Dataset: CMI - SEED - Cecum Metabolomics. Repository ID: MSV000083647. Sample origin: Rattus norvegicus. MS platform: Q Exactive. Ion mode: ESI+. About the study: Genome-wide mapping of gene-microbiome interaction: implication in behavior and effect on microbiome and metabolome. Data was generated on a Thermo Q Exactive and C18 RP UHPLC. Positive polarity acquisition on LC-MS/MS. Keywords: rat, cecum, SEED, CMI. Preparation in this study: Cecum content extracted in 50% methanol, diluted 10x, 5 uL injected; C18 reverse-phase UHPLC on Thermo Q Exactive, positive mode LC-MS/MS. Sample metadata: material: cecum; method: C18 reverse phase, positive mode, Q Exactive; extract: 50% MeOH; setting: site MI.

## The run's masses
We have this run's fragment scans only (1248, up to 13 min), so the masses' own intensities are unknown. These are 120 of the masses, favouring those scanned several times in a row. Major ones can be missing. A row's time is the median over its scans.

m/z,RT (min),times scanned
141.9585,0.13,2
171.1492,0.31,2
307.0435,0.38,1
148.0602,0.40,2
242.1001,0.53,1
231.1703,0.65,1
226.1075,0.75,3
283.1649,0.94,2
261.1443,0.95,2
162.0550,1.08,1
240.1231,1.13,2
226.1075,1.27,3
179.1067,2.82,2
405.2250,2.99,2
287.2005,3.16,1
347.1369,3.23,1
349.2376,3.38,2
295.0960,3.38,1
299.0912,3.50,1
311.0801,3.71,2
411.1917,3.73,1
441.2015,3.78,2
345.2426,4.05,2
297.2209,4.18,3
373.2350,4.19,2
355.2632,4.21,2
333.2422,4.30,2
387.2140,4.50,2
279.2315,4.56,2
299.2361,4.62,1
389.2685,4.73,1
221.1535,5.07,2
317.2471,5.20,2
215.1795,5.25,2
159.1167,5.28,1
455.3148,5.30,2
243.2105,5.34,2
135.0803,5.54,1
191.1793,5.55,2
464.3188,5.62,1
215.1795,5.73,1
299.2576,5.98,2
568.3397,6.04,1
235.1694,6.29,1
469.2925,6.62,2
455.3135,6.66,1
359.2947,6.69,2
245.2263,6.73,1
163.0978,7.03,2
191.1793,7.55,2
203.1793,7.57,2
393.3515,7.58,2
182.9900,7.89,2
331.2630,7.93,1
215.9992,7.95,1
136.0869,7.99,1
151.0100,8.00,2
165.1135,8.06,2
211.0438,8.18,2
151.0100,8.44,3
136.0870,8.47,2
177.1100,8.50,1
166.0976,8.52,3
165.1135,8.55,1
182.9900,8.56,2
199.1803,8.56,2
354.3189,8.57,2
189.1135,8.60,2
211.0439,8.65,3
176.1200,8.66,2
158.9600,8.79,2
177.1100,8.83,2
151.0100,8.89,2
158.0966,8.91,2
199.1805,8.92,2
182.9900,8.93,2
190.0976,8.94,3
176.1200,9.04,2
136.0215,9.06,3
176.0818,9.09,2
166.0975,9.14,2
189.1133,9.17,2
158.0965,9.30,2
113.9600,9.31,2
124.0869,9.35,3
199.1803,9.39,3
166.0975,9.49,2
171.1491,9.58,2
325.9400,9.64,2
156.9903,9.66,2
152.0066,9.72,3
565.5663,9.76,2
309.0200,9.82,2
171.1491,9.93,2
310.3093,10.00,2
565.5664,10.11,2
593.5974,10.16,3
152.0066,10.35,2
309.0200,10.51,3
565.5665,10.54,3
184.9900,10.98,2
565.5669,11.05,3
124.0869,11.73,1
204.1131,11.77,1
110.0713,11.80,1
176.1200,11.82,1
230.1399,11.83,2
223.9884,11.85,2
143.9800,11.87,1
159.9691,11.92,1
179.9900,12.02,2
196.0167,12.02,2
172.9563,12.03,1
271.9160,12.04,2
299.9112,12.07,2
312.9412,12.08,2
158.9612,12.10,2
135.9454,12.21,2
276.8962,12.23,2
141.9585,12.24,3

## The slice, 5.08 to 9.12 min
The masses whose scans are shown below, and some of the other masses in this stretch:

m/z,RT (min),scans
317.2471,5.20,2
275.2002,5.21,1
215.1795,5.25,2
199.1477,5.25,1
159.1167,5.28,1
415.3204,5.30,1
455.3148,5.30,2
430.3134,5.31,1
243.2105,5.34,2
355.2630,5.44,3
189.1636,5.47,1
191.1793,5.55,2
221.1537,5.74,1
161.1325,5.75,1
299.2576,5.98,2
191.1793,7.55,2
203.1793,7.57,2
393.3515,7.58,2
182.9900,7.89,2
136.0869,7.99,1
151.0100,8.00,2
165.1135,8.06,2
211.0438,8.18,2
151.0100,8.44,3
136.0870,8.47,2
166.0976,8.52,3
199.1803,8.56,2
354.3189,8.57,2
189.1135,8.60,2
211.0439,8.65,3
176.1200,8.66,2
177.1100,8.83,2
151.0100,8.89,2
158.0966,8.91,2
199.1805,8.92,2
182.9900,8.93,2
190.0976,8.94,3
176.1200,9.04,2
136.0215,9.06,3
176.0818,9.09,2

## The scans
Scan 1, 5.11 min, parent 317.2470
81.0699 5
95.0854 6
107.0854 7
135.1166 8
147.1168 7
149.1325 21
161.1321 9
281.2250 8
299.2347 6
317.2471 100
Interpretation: C21H33O2+; most likely C21H32O2 as [M+H]+. No structure assigned. Confidence 0.78.
Ranked candidates for C21H32O2 [M+H]+:
  CC(=O)C1=CCC2C3CCC4CC(O)CCC4(C)C3CCC12C (0.21)
  pregn-20-yne-3,17-diol, (3alpha,5beta,17alpha)-, C#CC1(O)CCC2C3CCC4CC(O)CCC4(C)C3CCC21C (0.10)
  CC=C1CCC2C3CCC4CC(O)CCC4(C)C3C(=O)CC12C (0.04)
  Aglawone, CC=C1C(=O)CC2C3CCC4CC(O)CCC4(C)C3CCC12C (0.04)
  none of these (0.61)
Annotated peaks:
  81.0699 C6H9+
  95.0854 C7H11+
  107.0854 C8H11+
  135.1166 C10H15+
  147.1168 C11H15+
  149.1325 C11H17+
  161.1321 C12H17+
  317.2471 C21H33O2+ (precursor)

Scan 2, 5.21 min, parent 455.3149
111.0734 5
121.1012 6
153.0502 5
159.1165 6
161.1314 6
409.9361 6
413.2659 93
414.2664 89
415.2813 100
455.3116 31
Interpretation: Best ion formula, uncertain: C29H43O4+. A better scan would help confirm this.

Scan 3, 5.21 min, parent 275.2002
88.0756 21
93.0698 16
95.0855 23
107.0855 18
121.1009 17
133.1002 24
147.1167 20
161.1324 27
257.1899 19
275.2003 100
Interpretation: Neutral losses: H2O to 257.1899. Small ions: 161.1324 C12H17+, 147.1167 C11H15+, 121.1009 C9H13+, 107.0855 C8H11+, 95.0855 C7H11+, 93.0698 C7H9+.

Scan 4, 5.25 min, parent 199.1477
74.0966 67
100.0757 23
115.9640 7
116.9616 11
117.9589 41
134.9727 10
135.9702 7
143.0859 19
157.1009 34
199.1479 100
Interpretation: The ion is C15H19+. A better scan would help confirm this.

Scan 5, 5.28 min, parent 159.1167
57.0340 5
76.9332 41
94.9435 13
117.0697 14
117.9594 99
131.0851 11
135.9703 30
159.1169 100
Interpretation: The ion is C12H15+. A better scan would help confirm this. Some main peaks are unassigned, so the spectrum may be mixed.

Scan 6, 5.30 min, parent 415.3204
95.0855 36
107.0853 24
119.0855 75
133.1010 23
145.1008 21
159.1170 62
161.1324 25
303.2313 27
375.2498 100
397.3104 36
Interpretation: The ion is C27H43O3+. Confidence 0.99. Likely class: Steroids and steroid derivatives.
Annotated peaks:
  95.0855 C7H11+
  107.0853 C8H11+
  119.0855 C9H11+
  133.1010 C10H13+
  145.1008 C11H13+
  159.1170 C12H15+
  161.1324 C12H17+
  303.2313 C20H31O2+
  397.3104 C27H41O2+ (loss of H2O)

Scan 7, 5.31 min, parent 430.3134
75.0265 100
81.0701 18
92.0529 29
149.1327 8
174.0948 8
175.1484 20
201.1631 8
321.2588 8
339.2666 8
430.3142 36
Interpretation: C27H44NOS+; most likely C27H47NO3S as [M+H-2H2O]+. No structure assigned. Confidence 0.79.
Ranked candidates for C27H47NO3S [M+H-2H2O]+:
  CSCCNC(=O)CCC(C)C1CCC2C3C(O)CC4CC(O)CCC4(C)C3CCC12C (0.24)
  CSCCNC(=O)CCC(C)C1CCC2C3CC(O)C4CC(O)CCC4(C)C3CCC12C (in silico) (0.11)
  CSCCNC(=O)CCC(C)C1CCC2C3CCC4CC(O)CCC4(C)C3CC(O)C12C (0.04)
  none of these (0.61)
Annotated peaks:
  75.0265 C3H7S+
  81.0701 C6H9+
  92.0529 C3H10NS+
  149.1327 C11H17+
  174.0948 C8H16NOS+
  175.1484 C13H19+
  201.1631 C15H21+
  321.2588 C24H33+
  430.3142 C27H44NOS+ (precursor)

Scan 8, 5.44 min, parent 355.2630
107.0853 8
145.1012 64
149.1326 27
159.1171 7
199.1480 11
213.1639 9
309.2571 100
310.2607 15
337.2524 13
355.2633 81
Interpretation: The ion is C24H35O2+. Confidence 1.00. Likely class: Steroids and steroid derivatives.
Annotated peaks:
  107.0853 C8H11+
  145.1012 C11H13+
  149.1326 C11H17+
  159.1171 C12H15+
  199.1480 C15H19+
  213.1639 C16H21+
  309.2571 C23H33+ (loss of CH2O2)
  337.2524 C24H33O+ (loss of H2O)
  355.2633 C24H35O2+ (precursor)

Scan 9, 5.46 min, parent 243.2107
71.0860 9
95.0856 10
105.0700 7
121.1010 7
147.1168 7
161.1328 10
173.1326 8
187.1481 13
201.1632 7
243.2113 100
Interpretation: The ion is C18H27+. Confidence 0.98.
Annotated peaks:
  71.0860 C5H11+
  95.0856 C7H11+
  105.0700 C8H9+
  121.1010 C9H13+
  147.1168 C11H15+ (loss of C7H12)
  161.1328 C12H17+ (loss of C6H10)
  173.1326 C13H17+ (loss of C5H10)
  187.1481 C14H19+ (loss of C4H8)
  201.1632 C15H21+ (loss of C3H6)
  243.2113 C18H27+ (precursor)

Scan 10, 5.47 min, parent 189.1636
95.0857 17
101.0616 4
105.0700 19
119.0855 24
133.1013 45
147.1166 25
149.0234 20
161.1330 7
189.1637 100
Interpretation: The ion is C14H21+. Confidence 1.00.
Annotated peaks:
  95.0857 C7H11+ (loss of C7H10)
  105.0700 C8H9+ (loss of C6H12)
  119.0855 C9H11+ (loss of C5H10)
  133.1013 C10H13+ (loss of C4H8)
  147.1166 C11H15+ (loss of C3H6)
  161.1330 C12H17+ (loss of C2H4)
  189.1637 C14H21+ (precursor)

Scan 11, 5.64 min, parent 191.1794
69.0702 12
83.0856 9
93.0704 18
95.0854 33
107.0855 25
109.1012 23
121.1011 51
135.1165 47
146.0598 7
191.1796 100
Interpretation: The ion is C14H23+. Confidence 1.00.
Annotated peaks:
  69.0702 C5H9+
  83.0856 C6H11+
  93.0704 C7H9+ (loss of C7H14)
  95.0854 C7H11+ (loss of C7H12)
  107.0855 C8H11+ (loss of C6H12)
  109.1012 C8H13+ (loss of C6H10)
  121.1011 C9H13+ (loss of C5H10)
  135.1165 C10H15+ (loss of C4H8)
  191.1796 C14H23+ (precursor)

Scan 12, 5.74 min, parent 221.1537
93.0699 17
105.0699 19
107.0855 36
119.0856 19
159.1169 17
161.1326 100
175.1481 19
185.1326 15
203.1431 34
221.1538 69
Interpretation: The ion is C14H21O2+. Confidence 1.00.
Annotated peaks:
  93.0699 C7H9+
  105.0699 C8H9+
  107.0855 C8H11+
  119.0856 C9H11+
  159.1169 C12H15+ (loss of C2H6O2)
  161.1326 C12H17+ (loss of C2H4O2)
  175.1481 C13H19+ (loss of CH2O2)
  185.1326 C14H17+ (loss of 2 H2O)
  203.1431 C14H19O+ (loss of H2O)
  221.1538 C14H21O2+ (precursor)

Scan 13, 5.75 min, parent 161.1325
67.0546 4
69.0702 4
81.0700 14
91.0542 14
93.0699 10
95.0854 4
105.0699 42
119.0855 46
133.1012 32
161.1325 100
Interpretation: The ion is C12H17+. Confidence 0.99.
Annotated peaks:
  67.0546 C5H7+ (loss of C7H10)
  69.0702 C5H9+ (loss of C7H8)
  81.0700 C6H9+ (loss of C6H8)
  91.0542 C7H7+ (loss of C5H10)
  93.0699 C7H9+ (loss of C5H8)
  95.0854 C7H11+ (loss of C5H6)
  105.0699 C8H9+ (loss of C4H8)
  119.0855 C9H11+ (loss of C3H6)
  133.1012 C10H13+ (loss of C2H4)
  161.1325 C12H17+ (precursor)

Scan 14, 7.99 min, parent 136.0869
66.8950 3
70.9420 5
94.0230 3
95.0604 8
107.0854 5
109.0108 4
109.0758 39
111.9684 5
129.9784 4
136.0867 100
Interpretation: The ion is C7H10N3+. A better scan would help confirm this. Confidence 0.98.
Annotated peaks:
  95.0604 C5H7N2+ (loss of C2H3N)
  109.0758 C6H9N2+ (loss of HCN)
  136.0867 C7H10N3+ (precursor)

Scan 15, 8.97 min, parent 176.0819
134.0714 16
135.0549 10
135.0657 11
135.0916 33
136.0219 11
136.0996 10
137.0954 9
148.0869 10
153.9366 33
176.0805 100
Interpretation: The ion is C9H10N3O+. A better scan would help confirm this.

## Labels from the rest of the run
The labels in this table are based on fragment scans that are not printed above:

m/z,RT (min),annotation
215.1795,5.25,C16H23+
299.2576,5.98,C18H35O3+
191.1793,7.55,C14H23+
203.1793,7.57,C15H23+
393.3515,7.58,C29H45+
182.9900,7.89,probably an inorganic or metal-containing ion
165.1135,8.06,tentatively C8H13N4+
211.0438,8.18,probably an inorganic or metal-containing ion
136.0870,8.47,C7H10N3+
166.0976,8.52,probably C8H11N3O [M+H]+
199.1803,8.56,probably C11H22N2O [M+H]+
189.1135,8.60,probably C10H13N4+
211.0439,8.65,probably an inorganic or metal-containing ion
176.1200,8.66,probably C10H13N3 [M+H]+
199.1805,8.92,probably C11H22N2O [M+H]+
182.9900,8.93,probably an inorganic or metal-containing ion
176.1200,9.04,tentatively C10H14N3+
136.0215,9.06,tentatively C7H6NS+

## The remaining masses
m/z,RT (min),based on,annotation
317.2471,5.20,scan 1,probably C21H32O2 [M+H]+
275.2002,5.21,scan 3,unknown
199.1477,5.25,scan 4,probably C15H19+
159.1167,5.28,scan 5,probably C12H15+ (the spectrum may be mixed)
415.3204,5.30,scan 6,C27H43O3+
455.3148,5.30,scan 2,tentatively C29H43O4+
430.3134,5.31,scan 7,probably C27H47NO3S [M+H-2H2O]+
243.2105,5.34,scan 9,C18H27+
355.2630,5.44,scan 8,C24H35O2+
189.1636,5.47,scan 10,C14H21+
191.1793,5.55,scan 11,C14H23+
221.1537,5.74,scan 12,C14H21O2+
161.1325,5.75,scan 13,C12H17+
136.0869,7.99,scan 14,probably C7H10N3+
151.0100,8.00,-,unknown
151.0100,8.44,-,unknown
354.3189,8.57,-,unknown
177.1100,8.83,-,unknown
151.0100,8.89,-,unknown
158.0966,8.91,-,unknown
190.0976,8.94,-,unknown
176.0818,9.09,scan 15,probably C9H10N3O+